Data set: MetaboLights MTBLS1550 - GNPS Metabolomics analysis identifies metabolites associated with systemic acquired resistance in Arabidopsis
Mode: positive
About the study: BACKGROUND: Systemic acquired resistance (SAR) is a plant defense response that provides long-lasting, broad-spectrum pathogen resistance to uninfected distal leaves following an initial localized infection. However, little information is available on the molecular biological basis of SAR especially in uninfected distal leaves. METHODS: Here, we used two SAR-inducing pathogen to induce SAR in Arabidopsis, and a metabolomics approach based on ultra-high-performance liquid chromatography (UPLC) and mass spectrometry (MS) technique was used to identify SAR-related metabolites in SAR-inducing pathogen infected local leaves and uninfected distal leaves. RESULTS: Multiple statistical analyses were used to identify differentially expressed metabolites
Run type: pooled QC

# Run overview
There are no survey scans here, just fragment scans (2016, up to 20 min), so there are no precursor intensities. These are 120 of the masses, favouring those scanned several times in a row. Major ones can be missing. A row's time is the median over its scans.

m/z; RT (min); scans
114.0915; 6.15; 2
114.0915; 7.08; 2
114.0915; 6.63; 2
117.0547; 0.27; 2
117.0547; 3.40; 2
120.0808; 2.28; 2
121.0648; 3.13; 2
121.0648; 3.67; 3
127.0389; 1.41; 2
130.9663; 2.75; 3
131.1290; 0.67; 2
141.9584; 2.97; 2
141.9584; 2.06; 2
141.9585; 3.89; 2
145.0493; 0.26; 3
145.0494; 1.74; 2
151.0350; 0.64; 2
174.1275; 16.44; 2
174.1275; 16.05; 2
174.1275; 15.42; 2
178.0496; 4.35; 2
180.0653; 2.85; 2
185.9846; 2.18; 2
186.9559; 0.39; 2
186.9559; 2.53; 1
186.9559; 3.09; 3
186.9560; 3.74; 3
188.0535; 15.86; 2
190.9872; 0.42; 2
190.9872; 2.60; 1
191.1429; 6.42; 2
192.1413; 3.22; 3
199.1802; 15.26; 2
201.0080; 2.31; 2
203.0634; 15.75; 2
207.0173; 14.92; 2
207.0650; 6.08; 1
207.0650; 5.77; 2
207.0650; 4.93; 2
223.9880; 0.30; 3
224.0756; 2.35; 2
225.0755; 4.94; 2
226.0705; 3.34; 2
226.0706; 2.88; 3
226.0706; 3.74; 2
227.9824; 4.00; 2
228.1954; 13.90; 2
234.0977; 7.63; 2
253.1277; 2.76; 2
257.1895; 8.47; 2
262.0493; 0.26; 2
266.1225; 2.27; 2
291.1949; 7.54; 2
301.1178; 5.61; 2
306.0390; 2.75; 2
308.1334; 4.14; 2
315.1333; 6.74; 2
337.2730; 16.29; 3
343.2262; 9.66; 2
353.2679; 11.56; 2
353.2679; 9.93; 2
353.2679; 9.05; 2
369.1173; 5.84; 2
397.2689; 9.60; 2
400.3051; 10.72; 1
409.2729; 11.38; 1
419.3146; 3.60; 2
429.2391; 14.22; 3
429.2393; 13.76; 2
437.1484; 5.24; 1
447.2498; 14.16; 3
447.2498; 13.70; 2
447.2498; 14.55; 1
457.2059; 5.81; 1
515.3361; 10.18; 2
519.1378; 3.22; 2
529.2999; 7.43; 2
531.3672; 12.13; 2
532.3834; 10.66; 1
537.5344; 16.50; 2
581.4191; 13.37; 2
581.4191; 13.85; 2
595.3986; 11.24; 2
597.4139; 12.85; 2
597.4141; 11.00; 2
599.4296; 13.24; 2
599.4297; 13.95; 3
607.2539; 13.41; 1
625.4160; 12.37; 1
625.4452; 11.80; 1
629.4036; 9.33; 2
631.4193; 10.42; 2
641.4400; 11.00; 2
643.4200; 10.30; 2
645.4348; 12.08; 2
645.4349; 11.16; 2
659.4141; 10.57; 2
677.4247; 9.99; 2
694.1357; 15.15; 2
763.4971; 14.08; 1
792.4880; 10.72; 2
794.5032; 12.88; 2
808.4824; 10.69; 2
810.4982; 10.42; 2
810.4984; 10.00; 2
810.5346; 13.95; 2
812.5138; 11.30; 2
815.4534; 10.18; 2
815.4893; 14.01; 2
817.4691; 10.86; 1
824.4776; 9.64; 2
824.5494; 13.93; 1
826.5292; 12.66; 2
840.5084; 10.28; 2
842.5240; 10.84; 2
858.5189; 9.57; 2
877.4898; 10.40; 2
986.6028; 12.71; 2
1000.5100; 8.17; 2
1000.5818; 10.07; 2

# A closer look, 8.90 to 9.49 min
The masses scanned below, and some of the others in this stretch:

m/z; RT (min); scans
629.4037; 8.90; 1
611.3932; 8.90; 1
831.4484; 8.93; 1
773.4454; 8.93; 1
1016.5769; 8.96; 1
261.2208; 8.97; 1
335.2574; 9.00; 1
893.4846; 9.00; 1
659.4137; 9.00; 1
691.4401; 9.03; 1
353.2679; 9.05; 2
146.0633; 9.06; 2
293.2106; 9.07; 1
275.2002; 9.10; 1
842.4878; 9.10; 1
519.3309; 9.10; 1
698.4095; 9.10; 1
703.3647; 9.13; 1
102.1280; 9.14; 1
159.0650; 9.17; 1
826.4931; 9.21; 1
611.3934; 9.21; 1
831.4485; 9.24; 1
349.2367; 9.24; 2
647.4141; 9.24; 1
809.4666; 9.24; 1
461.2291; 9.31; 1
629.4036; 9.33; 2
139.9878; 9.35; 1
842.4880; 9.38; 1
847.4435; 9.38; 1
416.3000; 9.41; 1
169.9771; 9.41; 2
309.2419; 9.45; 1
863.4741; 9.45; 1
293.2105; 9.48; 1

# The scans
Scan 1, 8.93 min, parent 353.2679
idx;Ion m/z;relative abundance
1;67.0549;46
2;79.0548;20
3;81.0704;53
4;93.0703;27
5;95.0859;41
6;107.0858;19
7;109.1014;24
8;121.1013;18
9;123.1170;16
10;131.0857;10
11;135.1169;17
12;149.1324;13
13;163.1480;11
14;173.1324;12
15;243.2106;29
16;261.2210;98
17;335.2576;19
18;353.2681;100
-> Ion formula C21H37O4+; adduct and structure open. Class: Fatty Acyls.
Assigned peaks: m/z 67.0549 C5H7+; m/z 79.0548 C6H7+; m/z 81.0704 C6H9+; m/z 93.0703 C7H9+; m/z 95.0859 C7H11+; m/z 107.0858 C8H11+; m/z 109.1014 C8H13+; m/z 121.1013 C9H13+; m/z 123.1170 C9H15+; m/z 131.0857 C10H11+; m/z 135.1169 C10H15+; m/z 149.1324 C11H17+; m/z 163.1480 C12H19+; m/z 173.1324 C13H17+; m/z 243.2106 C18H27+; m/z 261.2210 C18H29O+ (loss of C3H8O3); m/z 335.2576 C21H35O3+ (loss of H2O); m/z 353.2681 precursor

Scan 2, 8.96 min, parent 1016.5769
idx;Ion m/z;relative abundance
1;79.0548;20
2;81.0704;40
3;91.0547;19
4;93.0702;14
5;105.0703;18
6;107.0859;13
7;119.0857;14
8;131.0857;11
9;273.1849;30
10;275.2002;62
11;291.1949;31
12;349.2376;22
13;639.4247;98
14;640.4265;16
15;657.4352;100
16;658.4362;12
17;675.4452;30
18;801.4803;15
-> Best ion formula, uncertain: C51H86NO19+.
Assigned peaks: m/z 79.0548 C6H7+; m/z 81.0704 C6H9+; m/z 91.0547 C7H7+; m/z 93.0702 C7H9+; m/z 105.0703 C8H9+; m/z 107.0859 C8H11+; m/z 119.0857 C9H11+; m/z 131.0857 C10H11+; m/z 273.1849 C18H25O2+; m/z 275.2002 C18H27O2+; m/z 349.2376 C21H33O4+; m/z 639.4247 C39H59O7+; m/z 657.4352 C39H61O8+

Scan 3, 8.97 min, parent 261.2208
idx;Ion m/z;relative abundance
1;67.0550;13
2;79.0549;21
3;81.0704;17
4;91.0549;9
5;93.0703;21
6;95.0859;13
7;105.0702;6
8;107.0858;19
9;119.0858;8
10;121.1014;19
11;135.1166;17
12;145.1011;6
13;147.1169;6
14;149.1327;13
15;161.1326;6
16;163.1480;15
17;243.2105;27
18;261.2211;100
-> Ion formula C18H29O+; adduct and structure open.
Assigned peaks: m/z 67.0550 C5H7+; m/z 79.0549 C6H7+; m/z 81.0704 C6H9+; m/z 91.0549 C7H7+; m/z 93.0703 C7H9+; m/z 95.0859 C7H11+; m/z 105.0702 C8H9+; m/z 107.0858 C8H11+; m/z 119.0858 C9H11+; m/z 121.1014 C9H13+; m/z 135.1166 C10H15+; m/z 145.1011 C11H13+; m/z 147.1169 C11H15+; m/z 149.1327 C11H17+; m/z 161.1326 C12H17+; m/z 163.1480 C12H19+ (loss of C6H10O); m/z 243.2105 C18H27+ (loss of H2O); m/z 261.2211 precursor

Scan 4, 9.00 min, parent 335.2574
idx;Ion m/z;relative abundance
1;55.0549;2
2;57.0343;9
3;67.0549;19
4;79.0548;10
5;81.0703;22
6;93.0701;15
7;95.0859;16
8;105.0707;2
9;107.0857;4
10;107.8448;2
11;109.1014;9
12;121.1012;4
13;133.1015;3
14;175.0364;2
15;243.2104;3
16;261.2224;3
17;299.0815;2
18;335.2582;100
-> A weak lead: MG 18:3, C21H36O4, [M+H-H2O]+.
Assigned peaks: m/z 55.0549 C4H7+; m/z 57.0343 C3H5O+; m/z 67.0549 C5H7+; m/z 79.0548 C6H7+; m/z 81.0703 C6H9+; m/z 93.0701 C7H9+; m/z 95.0859 C7H11+; m/z 105.0707 C8H9+; m/z 107.0857 C8H11+; m/z 109.1014 C8H13+; m/z 121.1012 C9H13+; m/z 133.1015 C10H13+; m/z 243.2104 C18H27+ (loss of C3H8O3); m/z 261.2224 C18H29O+ (loss of C3H6O2); m/z 335.2582 precursor

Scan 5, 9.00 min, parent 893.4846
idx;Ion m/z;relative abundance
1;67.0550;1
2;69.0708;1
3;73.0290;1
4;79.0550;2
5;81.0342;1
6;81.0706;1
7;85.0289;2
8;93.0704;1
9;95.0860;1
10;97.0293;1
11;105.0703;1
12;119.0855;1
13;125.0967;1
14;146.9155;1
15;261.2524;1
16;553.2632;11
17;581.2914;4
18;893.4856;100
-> Best ion formula, uncertain: C45H74NaO16+.
Assigned peaks: m/z 67.0550 C5H7+; m/z 69.0708 C5H9+; m/z 73.0290 C3H5O2+; m/z 79.0550 C6H7+; m/z 81.0342 C5H5O+; m/z 81.0706 C6H9+; m/z 85.0289 C4H5O2+; m/z 93.0704 C7H9+; m/z 95.0860 C7H11+; m/z 97.0293 C5H5O2+; m/z 105.0703 C8H9+; m/z 119.0855 C9H11+; m/z 125.0967 C8H13O+; m/z 553.2632 C26H42NaO11+; m/z 893.4856 precursor

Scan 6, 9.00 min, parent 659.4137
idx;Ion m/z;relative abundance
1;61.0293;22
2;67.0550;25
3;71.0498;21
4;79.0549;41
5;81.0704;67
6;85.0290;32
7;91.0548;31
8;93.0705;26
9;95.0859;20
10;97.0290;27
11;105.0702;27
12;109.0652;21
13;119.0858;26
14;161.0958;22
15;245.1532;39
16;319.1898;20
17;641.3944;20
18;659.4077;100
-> Ranked ion formulas (unconfirmed): C38H59O9+ 0.58. Top candidate: [M+H]+ of C38H58O9. If C38H59O9+: fragment formulas: 319.1898 C19H27O4+, 245.1532 C16H21O2+, 161.0958 C11H13O+, 119.0858 C9H11+, 109.0652 C7H9O+, 105.0702 C8H9+, 97.0290 C5H5O2+, 95.0859 C7H11+, 93.0705 C7H9+, 91.0548 C7H7+, 85.0290 C4H5O2+, 81.0704 C6H9+, 79.0549 C6H7+, 71.0498 C4H7O+, 67.0550 C5H7+, 61.0293 C2H5O2+.

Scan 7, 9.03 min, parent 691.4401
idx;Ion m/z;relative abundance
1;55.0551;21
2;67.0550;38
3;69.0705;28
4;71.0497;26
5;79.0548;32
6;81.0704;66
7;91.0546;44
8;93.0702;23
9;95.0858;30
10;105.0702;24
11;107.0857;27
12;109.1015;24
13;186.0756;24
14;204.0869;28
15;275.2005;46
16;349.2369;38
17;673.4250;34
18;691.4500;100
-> By mass alone: 109.1015 C8H13+, 107.0857 C8H11+, 105.0702 C8H9+, 95.0858 C7H11+, 93.0702 C7H9+, 91.0546 C7H7+, 81.0704 C6H9+, 79.0548 C6H7+, 71.0497 C4H7O+.

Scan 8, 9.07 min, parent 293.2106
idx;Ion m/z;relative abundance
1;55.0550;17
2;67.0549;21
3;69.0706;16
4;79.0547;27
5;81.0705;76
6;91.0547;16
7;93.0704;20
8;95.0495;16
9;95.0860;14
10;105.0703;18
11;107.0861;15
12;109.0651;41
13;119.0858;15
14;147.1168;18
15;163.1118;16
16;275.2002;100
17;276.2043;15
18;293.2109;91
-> Likely formula C18H28O3 ([M+H]+, ion C18H29O3+).
Assigned peaks: m/z 55.0550 C4H7+; m/z 67.0549 C5H7+; m/z 69.0706 C5H9+; m/z 79.0547 C6H7+; m/z 81.0705 C6H9+; m/z 91.0547 C7H7+; m/z 93.0704 C7H9+; m/z 95.0495 C6H7O+; m/z 95.0860 C7H11+; m/z 105.0703 C8H9+; m/z 107.0861 C8H11+; m/z 109.0651 C7H9O+; m/z 119.0858 C9H11+; m/z 147.1168 C11H15+; m/z 163.1118 C11H15O+; m/z 275.2002 C18H27O2+ (loss of H2O); m/z 293.2109 precursor
Ranked candidates for C18H28O3 [M+H]+: FA 18:4+1O, CCC=CCC1C(=O)C=CC1CCCCCCCC(=O)O (13%); none of these (87%)

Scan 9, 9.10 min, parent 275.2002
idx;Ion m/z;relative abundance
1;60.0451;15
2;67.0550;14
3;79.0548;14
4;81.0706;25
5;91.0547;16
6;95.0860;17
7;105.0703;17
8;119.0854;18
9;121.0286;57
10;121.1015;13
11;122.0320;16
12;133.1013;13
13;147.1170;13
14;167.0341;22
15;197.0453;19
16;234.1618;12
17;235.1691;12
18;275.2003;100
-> Ion formula C18H27O2+; adduct and structure open.
Assigned peaks: m/z 67.0550 C5H7+; m/z 79.0548 C6H7+; m/z 81.0706 C6H9+; m/z 91.0547 C7H7+; m/z 95.0860 C7H11+; m/z 105.0703 C8H9+; m/z 119.0854 C9H11+; m/z 121.0286 C7H5O2+; m/z 121.1015 C9H13+; m/z 133.1013 C10H13+; m/z 147.1170 C11H15+; m/z 234.1618 C15H22O2+•; m/z 235.1691 C15H23O2+ (loss of C3H4); m/z 275.2003 precursor

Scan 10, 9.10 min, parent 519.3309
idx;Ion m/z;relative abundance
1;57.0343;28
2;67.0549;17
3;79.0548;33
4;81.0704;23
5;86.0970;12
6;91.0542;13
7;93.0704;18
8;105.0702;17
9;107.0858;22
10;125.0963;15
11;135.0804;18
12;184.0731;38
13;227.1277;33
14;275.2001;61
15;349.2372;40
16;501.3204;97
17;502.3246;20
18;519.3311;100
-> Precursor ion composition C30H47O7+; no structure assigned.
Assigned peaks: m/z 57.0343 C3H5O+; m/z 67.0549 C5H7+; m/z 79.0548 C6H7+; m/z 81.0704 C6H9+; m/z 91.0542 C7H7+; m/z 93.0704 C7H9+; m/z 105.0702 C8H9+; m/z 107.0858 C8H11+; m/z 125.0963 C8H13O+; m/z 135.0804 C9H11O+; m/z 227.1277 C12H19O4+; m/z 275.2001 C18H27O2+; m/z 349.2372 C21H33O4+; m/z 501.3204 C30H45O6+ (loss of H2O); m/z 519.3311 precursor

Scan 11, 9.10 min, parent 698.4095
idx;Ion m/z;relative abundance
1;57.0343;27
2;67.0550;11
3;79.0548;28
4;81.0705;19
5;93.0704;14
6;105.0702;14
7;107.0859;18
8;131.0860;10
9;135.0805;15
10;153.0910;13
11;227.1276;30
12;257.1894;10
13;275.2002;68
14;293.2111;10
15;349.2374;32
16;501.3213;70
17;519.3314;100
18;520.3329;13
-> Best ion formula, uncertain: C36H60NO12+.
Assigned peaks: m/z 57.0343 C3H5O+; m/z 67.0550 C5H7+; m/z 79.0548 C6H7+; m/z 81.0705 C6H9+; m/z 93.0704 C7H9+; m/z 105.0702 C8H9+; m/z 107.0859 C8H11+; m/z 131.0860 C10H11+; m/z 135.0805 C9H11O+; m/z 153.0910 C9H13O2+; m/z 227.1276 C12H19O4+; m/z 257.1894 C18H25O+; m/z 275.2002 C18H27O2+; m/z 293.2111 C18H29O3+; m/z 349.2374 C21H33O4+; m/z 501.3213 C30H45O6+; m/z 519.3314 C30H47O7+

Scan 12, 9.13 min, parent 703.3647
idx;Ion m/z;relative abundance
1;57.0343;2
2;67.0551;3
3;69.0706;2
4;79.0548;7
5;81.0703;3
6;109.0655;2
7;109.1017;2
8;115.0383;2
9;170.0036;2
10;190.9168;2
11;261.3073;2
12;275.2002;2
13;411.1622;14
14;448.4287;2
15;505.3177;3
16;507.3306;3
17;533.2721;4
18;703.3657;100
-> Ranked ion formulas (unconfirmed): C36H56NaO12+ 0.57; C34H59N2O9S2+ 0.08. Top candidate: [M+Na]+ of C36H56O12. If C36H56NaO12+: assigned product ions: 533.2721 C27H42NaO9+, 507.3306 C27H48NaO7+, 505.3177 C29H45O7+, 411.1622 C18H28NaO9+, 275.2002 C18H27O2+, 115.0383 C5H7O3+, 109.1017 C8H13+, 109.0655 C7H9O+, 81.0703 C6H9+, 79.0548 C6H7+, 69.0706 C5H9+, 67.0551 C5H7+, 57.0343 C3H5O+.

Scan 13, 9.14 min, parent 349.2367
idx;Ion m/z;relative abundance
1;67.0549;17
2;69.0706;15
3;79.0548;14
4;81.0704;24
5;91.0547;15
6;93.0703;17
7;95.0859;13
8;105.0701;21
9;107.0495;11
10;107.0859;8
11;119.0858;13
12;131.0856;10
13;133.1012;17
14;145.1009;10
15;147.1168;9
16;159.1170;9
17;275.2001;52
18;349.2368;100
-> Ion formula C21H33O4+; adduct and structure open.
Assigned peaks: m/z 67.0549 C5H7+; m/z 69.0706 C5H9+; m/z 79.0548 C6H7+; m/z 81.0704 C6H9+; m/z 91.0547 C7H7+; m/z 93.0703 C7H9+; m/z 95.0859 C7H11+; m/z 105.0701 C8H9+; m/z 107.0495 C7H7O+; m/z 107.0859 C8H11+; m/z 119.0858 C9H11+; m/z 131.0856 C10H11+; m/z 133.1012 C10H13+; m/z 145.1009 C11H13+; m/z 147.1168 C11H15+; m/z 159.1170 C12H15+; m/z 275.2001 C18H27O2+ (loss of C3H6O2); m/z 349.2368 precursor
Ranked candidates for C21H34O5 [M+H-H2O]+: CCC=CCC1C(=O)C=CC1CCCCCCCC(=O)OCC(O)CO (21%); none of these (79%)

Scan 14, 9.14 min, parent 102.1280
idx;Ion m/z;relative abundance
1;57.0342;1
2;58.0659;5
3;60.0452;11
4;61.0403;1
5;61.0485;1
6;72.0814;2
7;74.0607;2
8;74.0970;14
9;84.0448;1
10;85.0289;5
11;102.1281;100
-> Likely Triethylamine, CCN(CC)CC (C6H15N, [M+H]+). Class: Organonitrogen compounds.
Assigned peaks: m/z 58.0659 C3H8N+ (loss of C3H8); m/z 72.0814 C4H10N+ (loss of C2H6); m/z 74.0970 C4H12N+ (loss of C2H4); m/z 102.1281 precursor
Ranked candidates for C6H15N [M+H]+: Triethylamine, CCN(CC)CC (81%); none of these (19%)

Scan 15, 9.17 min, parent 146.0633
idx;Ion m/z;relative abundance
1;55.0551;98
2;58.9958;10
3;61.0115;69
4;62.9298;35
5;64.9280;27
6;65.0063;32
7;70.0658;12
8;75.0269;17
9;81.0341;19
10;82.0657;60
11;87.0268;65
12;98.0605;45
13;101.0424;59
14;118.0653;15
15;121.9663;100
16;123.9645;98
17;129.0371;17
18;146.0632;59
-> Ion formula C6H12NOS+; adduct and structure open.
Assigned peaks: m/z 55.0551 C4H7+ (loss of C2H5NOS); m/z 58.9958 C2H3S+ (loss of C4H9NO); m/z 61.0115 C2H5S+ (loss of C4H7NO); m/z 65.0063 CH5OS+ (loss of C5H7N); m/z 70.0658 C4H8N+ (loss of C2H4OS); m/z 75.0269 C3H7S+ (loss of C3H5NO); m/z 81.0341 C5H5O+; m/z 82.0657 C5H8N+ (loss of CH4OS); m/z 87.0268 C4H7S+ (loss of C2H5NO); m/z 98.0605 C5H8NO+ (loss of CH4S); m/z 101.0424 C5H9S+ (loss of CH3NO); m/z 129.0371 C6H9OS+ (loss of NH3); m/z 146.0632 precursor

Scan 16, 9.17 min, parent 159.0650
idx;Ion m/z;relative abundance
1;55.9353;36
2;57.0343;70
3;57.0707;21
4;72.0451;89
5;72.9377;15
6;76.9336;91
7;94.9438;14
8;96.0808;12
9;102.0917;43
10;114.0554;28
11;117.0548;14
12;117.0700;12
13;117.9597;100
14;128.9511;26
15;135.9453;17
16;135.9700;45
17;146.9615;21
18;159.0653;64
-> Likely formula C7H10O4 ([M+H]+, ion C7H11O4+). Some main peaks are unassigned, so the spectrum may be mixed.

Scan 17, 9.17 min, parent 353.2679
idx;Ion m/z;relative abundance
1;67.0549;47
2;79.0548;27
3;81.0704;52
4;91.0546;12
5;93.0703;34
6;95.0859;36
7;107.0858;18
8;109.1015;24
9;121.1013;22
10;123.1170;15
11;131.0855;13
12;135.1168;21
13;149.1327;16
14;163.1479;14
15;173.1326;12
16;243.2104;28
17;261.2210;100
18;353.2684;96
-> Ion formula C21H37O4+; adduct and structure open.
Assigned peaks: m/z 67.0549 C5H7+; m/z 79.0548 C6H7+; m/z 81.0704 C6H9+; m/z 91.0546 C7H7+; m/z 93.0703 C7H9+; m/z 95.0859 C7H11+; m/z 107.0858 C8H11+; m/z 109.1015 C8H13+; m/z 121.1013 C9H13+; m/z 123.1170 C9H15+; m/z 131.0855 C10H11+; m/z 135.1168 C10H15+; m/z 149.1327 C11H17+; m/z 163.1479 C12H19+; m/z 173.1326 C13H17+; m/z 243.2104 C18H27+; m/z 261.2210 C18H29O+ (loss of C3H8O3); m/z 353.2684 precursor

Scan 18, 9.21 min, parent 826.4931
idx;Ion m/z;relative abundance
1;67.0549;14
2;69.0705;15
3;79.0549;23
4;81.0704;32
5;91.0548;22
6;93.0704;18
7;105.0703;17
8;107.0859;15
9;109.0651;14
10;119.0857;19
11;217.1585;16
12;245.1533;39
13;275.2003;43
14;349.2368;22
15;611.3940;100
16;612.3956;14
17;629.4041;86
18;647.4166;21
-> Likely formula C43H68O14 ([M+NH4]+, ion C43H72NO14+).
Assigned peaks: m/z 67.0549 C5H7+; m/z 69.0705 C5H9+; m/z 79.0549 C6H7+; m/z 81.0704 C6H9+; m/z 91.0548 C7H7+; m/z 93.0704 C7H9+; m/z 105.0703 C8H9+; m/z 107.0859 C8H11+; m/z 109.0651 C7H9O+; m/z 119.0857 C9H11+; m/z 217.1585 C15H21O+; m/z 245.1533 C16H21O2+; m/z 275.2003 C18H27O2+; m/z 349.2368 C21H33O4+; m/z 629.4041 C37H57O8+; m/z 647.4166 C37H59O9+

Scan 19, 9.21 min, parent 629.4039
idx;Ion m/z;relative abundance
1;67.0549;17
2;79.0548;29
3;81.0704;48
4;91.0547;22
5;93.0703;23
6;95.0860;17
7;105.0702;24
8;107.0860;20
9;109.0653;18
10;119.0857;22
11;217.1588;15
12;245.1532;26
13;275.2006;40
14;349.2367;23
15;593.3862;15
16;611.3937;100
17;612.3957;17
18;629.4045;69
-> Best ion formula, uncertain: C37H57O8+.
Assigned peaks: m/z 67.0549 C5H7+; m/z 79.0548 C6H7+; m/z 81.0704 C6H9+; m/z 91.0547 C7H7+; m/z 93.0703 C7H9+; m/z 95.0860 C7H11+; m/z 105.0702 C8H9+; m/z 107.0860 C8H11+; m/z 109.0653 C7H9O+; m/z 119.0857 C9H11+; m/z 217.1588 C15H21O+; m/z 245.1532 C16H21O2+; m/z 275.2006 C18H27O2+; m/z 349.2367 C21H33O4+; m/z 593.3862 C37H53O6+ (loss of 2 H2O); m/z 611.3937 C37H55O7+ (loss of H2O); m/z 629.4045 precursor

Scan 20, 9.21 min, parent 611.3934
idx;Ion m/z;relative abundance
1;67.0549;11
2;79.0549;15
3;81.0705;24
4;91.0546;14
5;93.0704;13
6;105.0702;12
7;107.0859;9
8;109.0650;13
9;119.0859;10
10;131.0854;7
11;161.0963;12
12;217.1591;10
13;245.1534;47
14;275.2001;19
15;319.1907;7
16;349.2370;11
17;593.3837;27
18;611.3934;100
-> Best ion formula, uncertain: C37H55O7+.
Assigned peaks: m/z 67.0549 C5H7+; m/z 79.0549 C6H7+; m/z 81.0705 C6H9+; m/z 91.0546 C7H7+; m/z 93.0704 C7H9+; m/z 105.0702 C8H9+; m/z 107.0859 C8H11+; m/z 109.0650 C7H9O+; m/z 119.0859 C9H11+; m/z 131.0854 C10H11+; m/z 161.0963 C11H13O+; m/z 217.1591 C15H21O+; m/z 245.1534 C16H21O2+; m/z 275.2001 C18H27O2+; m/z 319.1907 C19H27O4+; m/z 349.2370 C21H33O4+; m/z 593.3837 C37H53O6+ (loss of H2O); m/z 611.3934 precursor

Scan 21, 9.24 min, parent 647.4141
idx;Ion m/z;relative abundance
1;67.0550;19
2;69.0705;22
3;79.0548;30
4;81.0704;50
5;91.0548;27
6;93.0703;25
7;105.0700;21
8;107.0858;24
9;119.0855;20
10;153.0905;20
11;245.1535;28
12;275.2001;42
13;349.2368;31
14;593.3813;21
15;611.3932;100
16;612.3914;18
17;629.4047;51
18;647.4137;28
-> Best ion formula, uncertain: C37H59O9+.
Assigned peaks: m/z 67.0550 C5H7+; m/z 69.0705 C5H9+; m/z 79.0548 C6H7+; m/z 81.0704 C6H9+; m/z 91.0548 C7H7+; m/z 93.0703 C7H9+; m/z 105.0700 C8H9+; m/z 107.0858 C8H11+; m/z 119.0855 C9H11+; m/z 153.0905 C9H13O2+; m/z 245.1535 C16H21O2+; m/z 275.2001 C18H27O2+; m/z 349.2368 C21H33O4+; m/z 611.3932 C37H55O7+ (loss of 2 H2O); m/z 629.4047 C37H57O8+ (loss of H2O); m/z 647.4137 precursor

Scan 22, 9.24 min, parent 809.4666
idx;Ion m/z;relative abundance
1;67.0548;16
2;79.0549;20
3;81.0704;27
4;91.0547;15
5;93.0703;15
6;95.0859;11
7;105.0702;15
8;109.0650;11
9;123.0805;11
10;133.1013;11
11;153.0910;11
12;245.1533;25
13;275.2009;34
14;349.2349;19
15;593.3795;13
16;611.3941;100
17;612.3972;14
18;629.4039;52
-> Appears at about the same time as scan 18, and the two masses fit one molecule, C43H68O14, as [M+NH4]+ there and [M+H]+ here. That would make the ion C43H69O14+.
Assigned peaks: m/z 67.0548 C5H7+; m/z 79.0549 C6H7+; m/z 81.0704 C6H9+; m/z 91.0547 C7H7+; m/z 93.0703 C7H9+; m/z 95.0859 C7H11+; m/z 105.0702 C8H9+; m/z 109.0650 C7H9O+; m/z 123.0805 C8H11O+; m/z 133.1013 C10H13+; m/z 153.0910 C9H13O2+; m/z 245.1533 C16H21O2+; m/z 275.2009 C18H27O2+; m/z 611.3941 C37H55O7+; m/z 629.4039 C37H57O8+

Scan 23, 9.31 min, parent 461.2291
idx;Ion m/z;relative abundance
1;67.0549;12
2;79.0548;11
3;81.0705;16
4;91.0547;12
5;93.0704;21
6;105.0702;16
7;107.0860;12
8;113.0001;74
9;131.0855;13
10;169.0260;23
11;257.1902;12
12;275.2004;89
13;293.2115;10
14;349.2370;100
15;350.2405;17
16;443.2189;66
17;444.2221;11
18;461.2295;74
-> Neutral losses: H2O to 443.2189. Ranked ion formulas (unconfirmed): C22H38O8P+ 0.77; C27H34NaO5+ 0.20. Top candidate: [M+H]+ of C22H37O8P. If C22H38O8P+: peaks explained: 443.2189 C22H36O7P+, 349.2370 C21H33O4+, 293.2115 C18H29O3+, 275.2004 C18H27O2+, 257.1902 C18H25O+, 169.0260 C4H10O5P+, 131.0855 C10H11+, 113.0001 CH6O4P+, 107.0860 C8H11+, 105.0702 C8H9+, 93.0704 C7H9+, 91.0547 C7H7+, 81.0705 C6H9+, 79.0548 C6H7+, 67.0549 C5H7+.

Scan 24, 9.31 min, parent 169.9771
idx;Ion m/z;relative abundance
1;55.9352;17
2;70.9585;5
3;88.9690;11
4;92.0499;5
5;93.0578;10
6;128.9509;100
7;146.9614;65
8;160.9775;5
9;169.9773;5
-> Reads as inorganic or metal-containing ion.

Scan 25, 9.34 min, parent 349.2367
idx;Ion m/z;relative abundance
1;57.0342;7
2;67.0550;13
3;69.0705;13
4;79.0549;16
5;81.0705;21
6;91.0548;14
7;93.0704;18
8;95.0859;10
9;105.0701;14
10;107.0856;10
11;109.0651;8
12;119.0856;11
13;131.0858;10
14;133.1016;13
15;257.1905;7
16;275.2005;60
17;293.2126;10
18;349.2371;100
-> Ion formula C21H33O4+; adduct and structure open.
Assigned peaks: m/z 57.0342 C3H5O+; m/z 67.0550 C5H7+; m/z 69.0705 C5H9+; m/z 79.0549 C6H7+; m/z 81.0705 C6H9+; m/z 91.0548 C7H7+; m/z 93.0704 C7H9+; m/z 95.0859 C7H11+; m/z 105.0701 C8H9+; m/z 107.0856 C8H11+; m/z 109.0651 C7H9O+; m/z 119.0856 C9H11+; m/z 131.0858 C10H11+; m/z 133.1016 C10H13+; m/z 257.1905 C18H25O+ (loss of C3H8O3); m/z 275.2005 C18H27O2+ (loss of C3H6O2); m/z 349.2371 precursor
Ranked candidates for C21H34O5 [M+H-H2O]+: CCC=CCC1C(=O)C=CC1CCCCCCCC(=O)OCC(O)CO (21%); none of these (79%)

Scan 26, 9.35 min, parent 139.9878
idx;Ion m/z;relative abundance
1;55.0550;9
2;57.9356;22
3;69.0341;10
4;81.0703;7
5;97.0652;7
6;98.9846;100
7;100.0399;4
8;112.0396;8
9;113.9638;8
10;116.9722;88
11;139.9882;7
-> Unassigned.

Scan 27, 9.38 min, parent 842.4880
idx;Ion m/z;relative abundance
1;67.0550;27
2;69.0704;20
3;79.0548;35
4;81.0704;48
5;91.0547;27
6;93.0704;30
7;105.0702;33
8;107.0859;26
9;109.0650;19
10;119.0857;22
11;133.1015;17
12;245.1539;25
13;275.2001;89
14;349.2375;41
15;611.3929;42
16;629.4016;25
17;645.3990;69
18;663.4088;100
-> Best ion formula, uncertain: C43H72NO15+.
Assigned peaks: m/z 67.0550 C5H7+; m/z 69.0704 C5H9+; m/z 79.0548 C6H7+; m/z 81.0704 C6H9+; m/z 91.0547 C7H7+; m/z 93.0704 C7H9+; m/z 105.0702 C8H9+; m/z 107.0859 C8H11+; m/z 109.0650 C7H9O+; m/z 119.0857 C9H11+; m/z 133.1015 C10H13+; m/z 245.1539 C16H21O2+; m/z 275.2001 C18H27O2+; m/z 349.2375 C21H33O4+; m/z 645.3990 C37H57O9+

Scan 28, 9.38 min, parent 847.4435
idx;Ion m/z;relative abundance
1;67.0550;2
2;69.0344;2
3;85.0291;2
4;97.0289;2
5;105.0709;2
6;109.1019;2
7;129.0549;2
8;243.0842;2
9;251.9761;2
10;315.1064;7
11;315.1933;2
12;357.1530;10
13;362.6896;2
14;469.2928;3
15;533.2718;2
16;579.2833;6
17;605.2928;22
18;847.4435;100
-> Best ion formula, uncertain: C43H68NaO15+.
Assigned peaks: m/z 67.0550 C5H7+; m/z 69.0344 C4H5O+; m/z 85.0291 C4H5O2+; m/z 97.0289 C5H5O2+; m/z 105.0709 C8H9+; m/z 109.1019 C8H13+; m/z 129.0549 C6H9O3+; m/z 243.0842 C9H16NaO6+; m/z 315.1064 C12H20NaO8+; m/z 315.1933 C18H28NaO3+; m/z 357.1530 C15H26NaO8+; m/z 469.2928 C27H42NaO5+; m/z 533.2718 C27H42NaO9+; m/z 605.2928 C30H46NaO11+; m/z 847.4435 precursor

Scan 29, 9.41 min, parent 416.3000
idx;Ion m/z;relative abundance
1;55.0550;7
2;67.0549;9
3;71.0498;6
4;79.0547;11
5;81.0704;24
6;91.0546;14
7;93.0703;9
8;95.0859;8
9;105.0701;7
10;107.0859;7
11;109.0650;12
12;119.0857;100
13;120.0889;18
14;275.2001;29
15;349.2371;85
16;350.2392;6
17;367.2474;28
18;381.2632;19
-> Likely formula C22H38O6 ([M+NH4]+, ion C22H42NO6+).
Assigned peaks: m/z 55.0550 C4H7+; m/z 67.0549 C5H7+; m/z 71.0498 C4H7O+; m/z 79.0547 C6H7+; m/z 81.0704 C6H9+; m/z 91.0546 C7H7+; m/z 93.0703 C7H9+; m/z 95.0859 C7H11+; m/z 105.0701 C8H9+; m/z 107.0859 C8H11+; m/z 109.0650 C7H9O+; m/z 119.0857 C9H11+; m/z 349.2371 C21H33O4+; m/z 367.2474 C21H35O5+; m/z 381.2632 C22H37O5+ (loss of H2O + NH3)

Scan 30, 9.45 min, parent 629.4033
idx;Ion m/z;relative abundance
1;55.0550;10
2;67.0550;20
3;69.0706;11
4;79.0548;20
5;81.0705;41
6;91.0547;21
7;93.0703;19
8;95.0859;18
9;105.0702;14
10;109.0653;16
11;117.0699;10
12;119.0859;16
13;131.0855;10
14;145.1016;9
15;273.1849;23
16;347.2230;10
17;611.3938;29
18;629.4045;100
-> Ion formula C37H57O8+; adduct and structure open.
Assigned peaks: m/z 55.0550 C4H7+; m/z 67.0550 C5H7+; m/z 69.0706 C5H9+; m/z 79.0548 C6H7+; m/z 81.0705 C6H9+; m/z 91.0547 C7H7+; m/z 93.0703 C7H9+; m/z 95.0859 C7H11+; m/z 105.0702 C8H9+; m/z 109.0653 C7H9O+; m/z 117.0699 C9H9+; m/z 119.0859 C9H11+; m/z 131.0855 C10H11+; m/z 145.1016 C11H13+; m/z 273.1849 C18H25O2+; m/z 347.2230 C21H31O4+; m/z 611.3938 C37H55O7+ (loss of H2O); m/z 629.4045 precursor

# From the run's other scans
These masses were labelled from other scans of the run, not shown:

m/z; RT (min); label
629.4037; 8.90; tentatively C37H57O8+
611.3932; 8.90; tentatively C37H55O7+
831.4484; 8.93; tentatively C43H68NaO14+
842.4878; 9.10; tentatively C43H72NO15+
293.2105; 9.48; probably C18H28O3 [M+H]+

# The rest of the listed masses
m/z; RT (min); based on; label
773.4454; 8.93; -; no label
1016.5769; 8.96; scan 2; tentatively C51H86NO19+
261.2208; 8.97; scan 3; C18H29O+
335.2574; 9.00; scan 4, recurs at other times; tentatively MG 18:3, C21H36O4 [M+H-H2O]+ (perhaps background, or a peak's tail)
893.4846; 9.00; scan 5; tentatively C45H74NaO16+
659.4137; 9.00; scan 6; no label
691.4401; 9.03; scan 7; no label
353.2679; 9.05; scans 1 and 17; C21H37O4+
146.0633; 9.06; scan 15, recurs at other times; C6H12NOS+ (perhaps background, or a peak's tail)
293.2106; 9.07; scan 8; probably C18H28O3 [M+H]+
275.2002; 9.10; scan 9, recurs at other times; C18H27O2+ (perhaps background, or a peak's tail)
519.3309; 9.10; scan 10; C30H47O7+
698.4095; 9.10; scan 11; tentatively C36H60NO12+
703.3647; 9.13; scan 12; no label
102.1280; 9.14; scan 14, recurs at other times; likely Triethylamine, C6H15N [M+H]+, usually a lab contaminant (perhaps background, or a peak's tail)
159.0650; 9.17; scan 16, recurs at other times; probably C7H10O4 [M+H]+ (the spectrum may be mixed) (perhaps background, or a peak's tail)
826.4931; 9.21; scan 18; probably C43H68O14 [M+NH4]+
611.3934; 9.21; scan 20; tentatively C37H55O7+
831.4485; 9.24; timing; probably [M+Na]+ of the molecule that gives 826.4931 (C43H68O14)
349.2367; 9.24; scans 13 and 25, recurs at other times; C21H33O4+ (perhaps background, or a peak's tail)
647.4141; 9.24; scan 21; tentatively C37H59O9+
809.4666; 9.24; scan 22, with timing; probably [M+H]+ of the molecule that gives 826.4931 (C43H68O14)
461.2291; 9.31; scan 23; no label
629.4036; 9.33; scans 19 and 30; tentatively C37H57O8+
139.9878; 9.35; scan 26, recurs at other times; no label (perhaps background, or a peak's tail)
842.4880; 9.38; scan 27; tentatively C43H72NO15+
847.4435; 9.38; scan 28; tentatively C43H68NaO15+
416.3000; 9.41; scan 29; probably C22H38O6 [M+NH4]+
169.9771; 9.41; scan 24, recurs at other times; probably an inorganic or metal-containing ion (perhaps background, or a peak's tail)
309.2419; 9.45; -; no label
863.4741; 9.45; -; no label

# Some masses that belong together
- At 9.21 min, 3 masses probably come from one molecule, C43H68O14: 826.4931 [M+NH4]+, 809.4666 [M+H]+ and 831.4485 [M+Na]+.